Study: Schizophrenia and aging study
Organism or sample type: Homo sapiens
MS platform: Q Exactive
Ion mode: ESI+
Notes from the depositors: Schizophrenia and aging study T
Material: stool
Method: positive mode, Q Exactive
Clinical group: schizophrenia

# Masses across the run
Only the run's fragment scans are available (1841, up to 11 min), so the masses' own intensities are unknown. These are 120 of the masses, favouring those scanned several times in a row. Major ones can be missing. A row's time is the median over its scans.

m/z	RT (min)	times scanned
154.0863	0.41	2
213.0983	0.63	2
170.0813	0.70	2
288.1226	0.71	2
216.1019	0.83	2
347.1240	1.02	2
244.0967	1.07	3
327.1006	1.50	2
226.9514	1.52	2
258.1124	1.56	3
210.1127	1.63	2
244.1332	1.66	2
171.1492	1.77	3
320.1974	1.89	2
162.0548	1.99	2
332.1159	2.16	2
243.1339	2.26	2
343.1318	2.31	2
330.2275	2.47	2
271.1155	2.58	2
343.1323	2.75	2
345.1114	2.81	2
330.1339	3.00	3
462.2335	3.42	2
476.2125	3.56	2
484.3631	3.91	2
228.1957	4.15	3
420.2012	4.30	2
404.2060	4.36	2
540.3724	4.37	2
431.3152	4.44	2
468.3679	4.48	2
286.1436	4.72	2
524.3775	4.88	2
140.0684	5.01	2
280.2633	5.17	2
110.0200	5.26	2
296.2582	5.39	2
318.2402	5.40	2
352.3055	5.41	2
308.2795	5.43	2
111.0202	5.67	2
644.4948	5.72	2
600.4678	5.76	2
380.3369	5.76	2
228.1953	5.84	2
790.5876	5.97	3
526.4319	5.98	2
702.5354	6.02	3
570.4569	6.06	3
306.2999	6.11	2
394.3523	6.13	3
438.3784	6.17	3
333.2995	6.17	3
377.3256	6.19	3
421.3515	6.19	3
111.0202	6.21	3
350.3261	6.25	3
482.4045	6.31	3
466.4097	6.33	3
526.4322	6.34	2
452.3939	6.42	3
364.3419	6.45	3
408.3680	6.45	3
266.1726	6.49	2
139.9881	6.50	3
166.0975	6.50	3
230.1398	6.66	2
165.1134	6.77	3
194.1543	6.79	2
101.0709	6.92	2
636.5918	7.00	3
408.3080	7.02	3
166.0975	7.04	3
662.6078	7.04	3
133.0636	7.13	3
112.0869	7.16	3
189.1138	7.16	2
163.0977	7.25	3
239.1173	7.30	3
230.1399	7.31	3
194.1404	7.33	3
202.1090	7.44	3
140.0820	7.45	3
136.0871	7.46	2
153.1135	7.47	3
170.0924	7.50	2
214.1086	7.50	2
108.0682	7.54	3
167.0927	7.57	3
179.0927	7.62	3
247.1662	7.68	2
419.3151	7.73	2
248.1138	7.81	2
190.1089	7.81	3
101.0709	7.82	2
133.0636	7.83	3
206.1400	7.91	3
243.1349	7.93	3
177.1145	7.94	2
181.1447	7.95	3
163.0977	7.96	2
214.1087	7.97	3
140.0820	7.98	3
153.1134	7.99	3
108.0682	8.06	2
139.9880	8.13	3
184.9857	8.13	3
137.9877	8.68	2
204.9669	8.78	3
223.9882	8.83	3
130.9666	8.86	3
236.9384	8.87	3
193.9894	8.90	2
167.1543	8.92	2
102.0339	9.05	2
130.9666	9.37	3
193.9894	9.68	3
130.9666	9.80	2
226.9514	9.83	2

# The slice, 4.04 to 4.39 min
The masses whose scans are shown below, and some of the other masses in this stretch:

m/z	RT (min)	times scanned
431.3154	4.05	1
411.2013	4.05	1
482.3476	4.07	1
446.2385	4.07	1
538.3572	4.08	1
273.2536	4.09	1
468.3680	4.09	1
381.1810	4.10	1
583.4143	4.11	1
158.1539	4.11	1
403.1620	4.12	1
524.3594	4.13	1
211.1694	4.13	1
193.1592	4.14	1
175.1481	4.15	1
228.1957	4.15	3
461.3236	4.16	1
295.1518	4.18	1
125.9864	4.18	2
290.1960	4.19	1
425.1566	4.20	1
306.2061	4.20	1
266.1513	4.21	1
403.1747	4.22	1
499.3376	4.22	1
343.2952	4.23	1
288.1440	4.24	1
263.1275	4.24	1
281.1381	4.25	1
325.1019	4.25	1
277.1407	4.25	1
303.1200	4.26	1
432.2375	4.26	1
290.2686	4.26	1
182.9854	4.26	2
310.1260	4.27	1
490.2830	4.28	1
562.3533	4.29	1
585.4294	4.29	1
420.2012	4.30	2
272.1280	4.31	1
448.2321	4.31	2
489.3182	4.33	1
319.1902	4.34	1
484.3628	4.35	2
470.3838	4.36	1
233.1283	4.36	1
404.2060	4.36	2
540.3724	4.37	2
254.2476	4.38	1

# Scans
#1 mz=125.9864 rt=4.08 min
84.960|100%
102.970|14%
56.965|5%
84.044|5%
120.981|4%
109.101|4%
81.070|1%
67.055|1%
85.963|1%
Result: Probably not a sample metabolite as such: calcium adduct ion, CaC3H4NO2+.

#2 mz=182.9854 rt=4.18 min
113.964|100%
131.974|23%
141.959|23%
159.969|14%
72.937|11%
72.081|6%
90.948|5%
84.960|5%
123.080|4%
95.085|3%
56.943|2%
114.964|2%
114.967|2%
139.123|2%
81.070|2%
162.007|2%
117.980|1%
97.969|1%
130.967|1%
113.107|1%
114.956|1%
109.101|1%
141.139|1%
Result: Likely inorganic or metal-containing ion.

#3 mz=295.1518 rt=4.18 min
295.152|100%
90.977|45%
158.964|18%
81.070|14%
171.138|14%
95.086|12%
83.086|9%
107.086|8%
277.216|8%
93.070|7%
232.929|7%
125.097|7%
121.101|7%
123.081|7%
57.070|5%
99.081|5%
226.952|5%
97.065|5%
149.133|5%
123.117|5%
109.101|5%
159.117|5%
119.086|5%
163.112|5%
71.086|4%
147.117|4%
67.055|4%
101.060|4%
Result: Ion C14H24NaO5+, likely [M+Na]+ of C14H24O5; structure open. This ion alone may not settle the call.
Assigned peaks:
  295.152: C14H24NaO5+ (precursor)
  171.138: C10H19O2+
  163.112: C11H15O+
  159.117: C12H15+
  149.133: C11H17+
  147.117: C11H15+
  125.097: C8H13O+
  123.117: C9H15+
  123.081: C8H11O+
  121.101: C9H13+
  119.086: C9H11+
  109.101: C8H13+
  107.086: C8H11+
  101.060: C5H9O2+
  99.081: C6H11O+
  97.065: C6H9O+
  95.086: C7H11+
  93.070: C7H9+
  83.086: C6H11+
  81.070: C6H9+
  71.086: C5H11+
  67.055: C5H7+
  57.070: C4H9+

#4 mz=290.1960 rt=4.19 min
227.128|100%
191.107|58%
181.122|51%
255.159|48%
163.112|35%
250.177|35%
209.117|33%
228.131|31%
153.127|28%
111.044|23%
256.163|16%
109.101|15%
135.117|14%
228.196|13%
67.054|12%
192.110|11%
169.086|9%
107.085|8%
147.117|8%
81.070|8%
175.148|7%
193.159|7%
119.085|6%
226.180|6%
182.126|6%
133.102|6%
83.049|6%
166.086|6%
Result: Ion C14H28NO5+, likely [M+NH4]+ of C14H24O5; structure open.
Assigned peaks:
  255.159: C14H23O4+
  228.196: C13H26NO2+
  227.128: C12H19O4+
  226.180: C13H24NO2+
  209.117: C12H17O3+
  193.159: C13H21O+
  191.107: C12H15O2+
  181.122: C11H17O2+
  175.148: C13H19+
  163.112: C11H15O+
  153.127: C10H17O+
  147.117: C11H15+
  135.117: C10H15+
  133.102: C10H13+
  119.085: C9H11+
  111.044: C6H7O2+
  109.101: C8H13+
  107.085: C8H11+
  83.049: C5H7O+
  81.070: C6H9+
  67.054: C5H7+

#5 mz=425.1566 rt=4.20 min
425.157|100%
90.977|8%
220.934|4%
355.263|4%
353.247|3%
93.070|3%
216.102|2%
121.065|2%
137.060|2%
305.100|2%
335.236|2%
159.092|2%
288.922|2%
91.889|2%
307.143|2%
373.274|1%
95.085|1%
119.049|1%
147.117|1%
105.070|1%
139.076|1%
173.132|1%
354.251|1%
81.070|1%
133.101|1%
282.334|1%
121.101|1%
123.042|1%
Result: Ion formula probably C22H26NaO7+.

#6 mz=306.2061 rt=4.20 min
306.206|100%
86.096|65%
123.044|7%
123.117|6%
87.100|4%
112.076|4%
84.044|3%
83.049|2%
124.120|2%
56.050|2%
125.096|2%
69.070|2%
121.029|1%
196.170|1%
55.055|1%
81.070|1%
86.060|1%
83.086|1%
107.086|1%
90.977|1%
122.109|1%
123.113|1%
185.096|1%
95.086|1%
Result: Ion C18H28NO3+, likely [M+H]+ of C18H27NO3; structure open. Likely class: Piperidines.
Structure candidates for C18H27NO3 [M+H]+, most likely first:
  O=C(CCCCCCc1ccc(O)c(O)c1)N1CCCCC1 (in silico): 0.23
  something else: 0.77
Assigned peaks:
  306.206: C18H28NO3+ (precursor)
  123.117: C9H15+
  123.044: C7H7O2+
  112.076: C6H10NO+
  86.096: C5H12N+
  84.044: C4H6NO+

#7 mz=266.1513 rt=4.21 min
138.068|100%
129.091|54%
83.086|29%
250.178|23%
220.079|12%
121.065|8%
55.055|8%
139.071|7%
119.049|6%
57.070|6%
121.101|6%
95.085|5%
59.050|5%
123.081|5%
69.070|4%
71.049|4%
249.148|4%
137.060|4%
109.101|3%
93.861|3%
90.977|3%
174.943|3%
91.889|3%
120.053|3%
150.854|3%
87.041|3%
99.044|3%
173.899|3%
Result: Ion formula probably C13H25KNO2+. This ion alone may not settle the call.
Assigned peaks:
  138.068: C6H13KN+
  129.091: C7H13O2+
  123.081: C8H11O+
  121.101: C9H13+
  121.065: C8H9O+
  95.085: C7H11+
  83.086: C6H11+
  59.050: C3H7O+
  57.070: C4H9+
  55.055: C4H7+

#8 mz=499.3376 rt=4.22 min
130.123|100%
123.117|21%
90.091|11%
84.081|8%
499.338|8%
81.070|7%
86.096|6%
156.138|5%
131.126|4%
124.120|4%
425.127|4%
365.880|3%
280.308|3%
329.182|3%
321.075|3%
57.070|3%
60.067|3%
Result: Formula candidates: C26H47N2O7+ 0.68. If C26H47N2O7+: assigned ions: 156.138 C9H18NO+, 130.123 C7H16NO+, 123.117 C9H15+, 90.091 C4H12NO+, 86.096 C5H12N+, 84.081 C5H10N+, 81.070 C6H9+. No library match.

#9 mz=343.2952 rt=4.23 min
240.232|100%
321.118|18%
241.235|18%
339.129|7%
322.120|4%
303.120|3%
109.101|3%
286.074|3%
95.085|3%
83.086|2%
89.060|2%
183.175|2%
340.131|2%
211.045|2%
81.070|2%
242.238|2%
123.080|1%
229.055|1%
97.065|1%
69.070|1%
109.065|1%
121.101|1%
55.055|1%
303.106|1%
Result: Composition C19H39N2O3+; not identified further. Likely class: Carboxylic acids and derivatives.
Assigned peaks:
  240.232: C15H30NO+

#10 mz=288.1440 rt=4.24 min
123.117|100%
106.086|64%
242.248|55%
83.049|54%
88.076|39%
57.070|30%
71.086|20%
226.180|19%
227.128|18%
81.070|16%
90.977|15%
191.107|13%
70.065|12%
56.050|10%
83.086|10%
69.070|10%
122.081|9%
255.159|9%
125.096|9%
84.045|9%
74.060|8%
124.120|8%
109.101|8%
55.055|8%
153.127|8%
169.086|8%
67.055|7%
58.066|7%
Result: Ion formula probably C13H22NO6+.
Assigned peaks:
  227.128: C12H19O4+
  191.107: C12H15O2+
  169.086: C9H13O3+
  153.127: C10H17O+
  125.096: C8H13O+
  123.117: C9H15+
  122.081: C4H12NO3+
  109.101: C8H13+
  106.086: C4H12NO2+
  88.076: C4H10NO+
  84.045: C4H6NO+
  83.086: C6H11+
  83.049: C5H7O+
  81.070: C6H9+
  74.060: C3H8NO+
  71.086: C5H11+
  70.065: C4H8N+
  69.070: C5H9+
  67.055: C5H7+
  58.066: C3H8N+
  57.070: C4H9+
  56.050: C3H6N+
  55.055: C4H7+

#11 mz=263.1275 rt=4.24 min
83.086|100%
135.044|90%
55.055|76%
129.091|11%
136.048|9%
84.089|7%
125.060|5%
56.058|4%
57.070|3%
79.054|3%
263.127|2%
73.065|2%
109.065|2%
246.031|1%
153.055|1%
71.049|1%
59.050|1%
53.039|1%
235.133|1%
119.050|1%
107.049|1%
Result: Composition C15H19O4+; not identified further.
Structure candidates for C15H20O5 [M+H-H2O]+, most likely first:
  3-(4-carboxy-4-methylpentoxy)-4-methylbenzoic acid, Cc1ccc(C(=O)O)cc1OCCCC(C)(C)C(=O)O: 0.43
  something else: 0.57
Assigned peaks:
  263.127: C15H19O4+ (precursor)
  135.044: C8H7O2+
  129.091: C7H13O2+
  125.060: C7H9O2+
  83.086: C6H11+
  55.055: C4H7+

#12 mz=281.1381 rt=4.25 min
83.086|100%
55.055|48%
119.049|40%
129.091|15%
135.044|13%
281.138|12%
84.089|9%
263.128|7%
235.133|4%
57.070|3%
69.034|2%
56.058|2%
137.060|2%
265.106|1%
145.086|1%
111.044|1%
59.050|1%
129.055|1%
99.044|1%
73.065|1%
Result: Tentatively 3-(4-carboxy-4-methylpentoxy)-4-methylbenzoic acid, Cc1ccc(C(=O)O)cc1OCCCC(C)(C)C(=O)O (C15H20O5, [M+H]+). Likely class: Benzene and substituted derivatives.
Structure candidates for C15H20O5 [M+H]+, most likely first:
  3-(4-carboxy-4-methylpentoxy)-4-methylbenzoic acid, Cc1ccc(C(=O)O)cc1OCCCC(C)(C)C(=O)O: 0.66
  something else: 0.34
Assigned peaks:
  281.138: C15H21O5+ (precursor)
  263.128: C15H19O4+
  235.133: C14H19O3+
  135.044: C8H7O2+
  129.091: C7H13O2+
  119.049: C8H7O+
  83.086: C6H11+
  55.055: C4H7+

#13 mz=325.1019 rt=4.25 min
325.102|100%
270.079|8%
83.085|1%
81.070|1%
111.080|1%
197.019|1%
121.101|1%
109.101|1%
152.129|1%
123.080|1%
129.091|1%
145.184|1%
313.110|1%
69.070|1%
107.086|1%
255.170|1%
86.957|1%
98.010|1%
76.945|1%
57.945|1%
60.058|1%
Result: Elutes with scan 12, and together they fit one molecule, C15H20O5, as [M+H]+ there and [M+2Na-H]+ here. Without that clue: Fragments with one fitting formula: 129.091 C7H13O2+, 123.080 C8H11O+, 121.101 C9H13+, 111.080 C7H11O+, 109.101 C8H13+, 107.086 C8H11+, 83.085 C6H11+, 81.070 C6H9+, 69.070 C5H9+. No confident formula. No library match.

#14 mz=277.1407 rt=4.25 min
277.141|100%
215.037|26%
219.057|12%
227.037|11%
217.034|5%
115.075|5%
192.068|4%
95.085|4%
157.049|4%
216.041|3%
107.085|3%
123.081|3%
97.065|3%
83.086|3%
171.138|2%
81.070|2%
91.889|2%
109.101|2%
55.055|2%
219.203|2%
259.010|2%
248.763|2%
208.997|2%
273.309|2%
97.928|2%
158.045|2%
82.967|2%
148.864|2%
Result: Ion formula probably C14H22NaO4+. This ion alone may not settle the call.

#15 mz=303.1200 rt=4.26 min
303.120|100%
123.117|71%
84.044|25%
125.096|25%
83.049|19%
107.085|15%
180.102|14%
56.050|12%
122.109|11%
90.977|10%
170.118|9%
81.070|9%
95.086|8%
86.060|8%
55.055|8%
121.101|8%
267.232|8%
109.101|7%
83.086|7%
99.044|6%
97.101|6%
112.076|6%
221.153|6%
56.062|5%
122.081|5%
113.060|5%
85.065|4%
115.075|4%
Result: Comes out with scan 12, and together they fit one molecule, C15H20O5, as [M+H]+ there and [M+Na]+ here. The ion is then C15H20NaO5+.
Assigned peaks:
  303.120: C15H20NaO5+ (precursor)
  125.096: C8H13O+
  123.117: C9H15+
  121.101: C9H13+
  115.075: C6H11O2+
  113.060: C6H9O2+
  109.101: C8H13+
  107.085: C8H11+
  99.044: C5H7O2+
  97.101: C7H13+
  95.086: C7H11+
  85.065: C5H9O+
  83.086: C6H11+
  83.049: C5H7O+
  81.070: C6H9+
  55.055: C4H7+

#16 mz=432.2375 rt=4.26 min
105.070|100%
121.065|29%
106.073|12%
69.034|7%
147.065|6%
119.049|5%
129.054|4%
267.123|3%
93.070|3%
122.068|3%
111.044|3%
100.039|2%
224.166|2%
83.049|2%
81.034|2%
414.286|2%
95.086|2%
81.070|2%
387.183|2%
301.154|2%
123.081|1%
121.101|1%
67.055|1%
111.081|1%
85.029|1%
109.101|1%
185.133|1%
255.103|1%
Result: Ion formula probably C24H34NO6+.
Assigned peaks:
  147.065: C6H11O4+
  129.054: C6H9O3+
  121.065: C8H9O+
  119.049: C8H7O+
  105.070: C8H9+
  69.034: C4H5O+

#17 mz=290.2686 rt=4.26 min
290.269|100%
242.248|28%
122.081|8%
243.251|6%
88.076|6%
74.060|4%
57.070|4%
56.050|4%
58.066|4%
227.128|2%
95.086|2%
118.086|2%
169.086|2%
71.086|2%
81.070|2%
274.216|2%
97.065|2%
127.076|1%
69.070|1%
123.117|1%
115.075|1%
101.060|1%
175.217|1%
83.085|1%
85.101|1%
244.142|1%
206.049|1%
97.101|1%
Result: Ion formula probably C16H36NO3+.
Structure candidates for C16H32O3 [M+NH4]+, most likely first:
  hydroxyhexadecanoate, CCCCCCCCCCCCCCC(O)C(=O)O: 0.07
  16-hydroxypalmitic acid, O=C(O)CCCCCCCCCCCCCCCO: 0.04
  something else: 0.89
Assigned peaks:
  290.269: C16H36NO3+ (precursor)
  242.248: C15H32NO+
  127.076: C7H11O2+
  123.117: C9H15+
  122.081: C4H12NO3+
  118.086: C5H12NO2+
  115.075: C6H11O2+
  101.060: C5H9O2+
  97.065: C6H9O+
  95.086: C7H11+
  88.076: C4H10NO+
  83.085: C6H11+
  81.070: C6H9+
  74.060: C3H8NO+
  71.086: C5H11+
  69.070: C5H9+
  58.066: C3H8N+
  57.070: C4H9+
  56.050: C3H6N+

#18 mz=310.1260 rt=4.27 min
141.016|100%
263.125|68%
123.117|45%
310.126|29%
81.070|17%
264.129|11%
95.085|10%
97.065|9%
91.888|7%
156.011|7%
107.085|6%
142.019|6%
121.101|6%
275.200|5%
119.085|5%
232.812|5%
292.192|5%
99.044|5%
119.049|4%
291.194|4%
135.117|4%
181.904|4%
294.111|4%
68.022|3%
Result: Ion formula probably C13H21NNaO6+.
Assigned peaks:
  310.126: C13H21NNaO6+ (precursor)
  141.016: C4H6NaO4+
  135.117: C10H15+
  123.117: C9H15+
  121.101: C9H13+
  119.085: C9H11+
  119.049: C8H7O+
  107.085: C8H11+
  99.044: C5H7O2+
  97.065: C6H9O+
  95.085: C7H11+
  81.070: C6H9+

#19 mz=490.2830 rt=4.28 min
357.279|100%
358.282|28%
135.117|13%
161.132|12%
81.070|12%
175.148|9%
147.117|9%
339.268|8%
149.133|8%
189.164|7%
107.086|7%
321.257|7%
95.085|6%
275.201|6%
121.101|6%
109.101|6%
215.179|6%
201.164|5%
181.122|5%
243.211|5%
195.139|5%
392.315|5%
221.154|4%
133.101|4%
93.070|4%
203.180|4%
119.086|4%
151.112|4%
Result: Composition C24H44NO7S+; not identified further.

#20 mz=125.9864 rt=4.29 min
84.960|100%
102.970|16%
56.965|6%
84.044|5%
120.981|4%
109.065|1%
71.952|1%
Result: Probably not a sample metabolite as such: calcium adduct ion, CaC3H4NO2+.

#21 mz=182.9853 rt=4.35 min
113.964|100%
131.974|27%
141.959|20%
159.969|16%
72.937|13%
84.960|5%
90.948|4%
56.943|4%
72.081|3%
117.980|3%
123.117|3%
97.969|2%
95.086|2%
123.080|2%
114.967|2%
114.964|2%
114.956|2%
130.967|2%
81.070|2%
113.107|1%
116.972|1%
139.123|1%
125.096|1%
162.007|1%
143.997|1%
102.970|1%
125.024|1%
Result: Likely inorganic or metal-containing ion.

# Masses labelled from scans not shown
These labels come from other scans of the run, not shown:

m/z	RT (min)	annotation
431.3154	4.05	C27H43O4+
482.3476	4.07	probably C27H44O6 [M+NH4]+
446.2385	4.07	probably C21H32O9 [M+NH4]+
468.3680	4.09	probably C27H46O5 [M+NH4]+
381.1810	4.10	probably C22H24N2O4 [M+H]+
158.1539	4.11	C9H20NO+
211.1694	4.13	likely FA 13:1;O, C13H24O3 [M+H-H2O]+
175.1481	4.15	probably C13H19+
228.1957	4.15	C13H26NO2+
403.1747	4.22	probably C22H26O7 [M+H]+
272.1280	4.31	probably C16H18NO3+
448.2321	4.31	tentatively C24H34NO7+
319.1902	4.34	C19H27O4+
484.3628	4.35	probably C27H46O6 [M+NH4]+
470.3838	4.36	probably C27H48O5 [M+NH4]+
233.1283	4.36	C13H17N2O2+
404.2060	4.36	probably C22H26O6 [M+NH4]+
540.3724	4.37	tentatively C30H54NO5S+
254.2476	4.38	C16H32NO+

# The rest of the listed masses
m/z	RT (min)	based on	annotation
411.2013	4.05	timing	probably [M+H-H2O]+ of the molecule that gives 446.2385 (C21H32O9)
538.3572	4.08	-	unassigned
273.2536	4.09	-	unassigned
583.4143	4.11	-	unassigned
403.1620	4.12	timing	probably [M+Na]+ of the molecule that gives 381.1810 (C22H24N2O4)
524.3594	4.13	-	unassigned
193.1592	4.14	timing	probably [M+H-2H2O]+ of the molecule that gives 211.1694 (likely FA 13:1;O)
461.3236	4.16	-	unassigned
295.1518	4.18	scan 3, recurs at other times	probably C14H24O5 [M+Na]+ (perhaps background, or a peak's tail)
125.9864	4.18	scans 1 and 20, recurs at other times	probably a calcium adduct ion (perhaps background, or a peak's tail)
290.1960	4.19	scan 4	probably C14H24O5 [M+NH4]+
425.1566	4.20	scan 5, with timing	probably [M+Na]+ of the molecule that gives 403.1747 (C22H26O7)
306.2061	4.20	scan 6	probably C18H27NO3 [M+H]+
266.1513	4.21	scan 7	tentatively C13H25KNO2+
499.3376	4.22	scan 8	unassigned
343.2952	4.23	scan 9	C19H39N2O3+
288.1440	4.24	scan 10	tentatively C13H22NO6+
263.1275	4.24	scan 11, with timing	probably [M+H-H2O]+ of the molecule that gives 281.1381 (C15H20O5)
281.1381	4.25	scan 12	tentatively 3-(4-carboxy-4-methylpentoxy)-4-methylbenzoic acid, C15H20O5 [M+H]+
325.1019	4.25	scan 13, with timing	probably [M+2Na-H]+ of the molecule that gives 281.1381 (C15H20O5)
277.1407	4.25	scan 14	tentatively C14H22NaO4+
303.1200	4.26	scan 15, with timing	probably [M+Na]+ of the molecule that gives 281.1381 (C15H20O5)
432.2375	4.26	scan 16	tentatively C24H34NO6+
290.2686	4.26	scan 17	tentatively C16H36NO3+
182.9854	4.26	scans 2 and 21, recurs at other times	probably an inorganic or metal-containing ion (perhaps background, or a peak's tail)
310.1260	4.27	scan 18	tentatively C13H21NNaO6+
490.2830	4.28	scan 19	probably C24H44NO7S+
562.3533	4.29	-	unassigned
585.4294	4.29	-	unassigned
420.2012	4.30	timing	probably [M+NH4]+ of the molecule that gives 403.1747 (C22H26O7)
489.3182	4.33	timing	probably [M+Na]+ of the molecule that gives 484.3628 (C27H46O6)

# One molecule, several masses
- At 4.07 min, 2 masses probably come from one molecule, C21H32O9: 446.2385 [M+NH4]+ and 411.2013 [M+H-H2O]+.
- At 4.10 min, 2 masses probably come from one molecule, C22H24N2O4: 381.1810 [M+H]+ and 403.1620 [M+Na]+.
- At 4.13 min, 2 masses probably come from one molecule, likely FA 13:1;O (C13H24O3): 211.1694 [M+H-H2O]+ and 193.1592 [M+H-2H2O]+.
- At 4.22 min, 3 masses probably come from one molecule, C22H26O7: 403.1747 [M+H]+, 425.1566 [M+Na]+ and 420.2012 [M+NH4]+.
- At 4.25 min, 4 masses probably come from one molecule, tentatively 3-(4-carboxy-4-methylpentoxy)-4-methylbenzoic acid (C15H20O5): 281.1381 [M+H]+, 303.1200 [M+Na]+, 263.1275 [M+H-H2O]+ and 325.1019 [M+2Na-H]+.
- At 4.35 min, 2 masses probably come from one molecule, C27H46O6: 484.3628 [M+NH4]+ and 489.3182 [M+Na]+.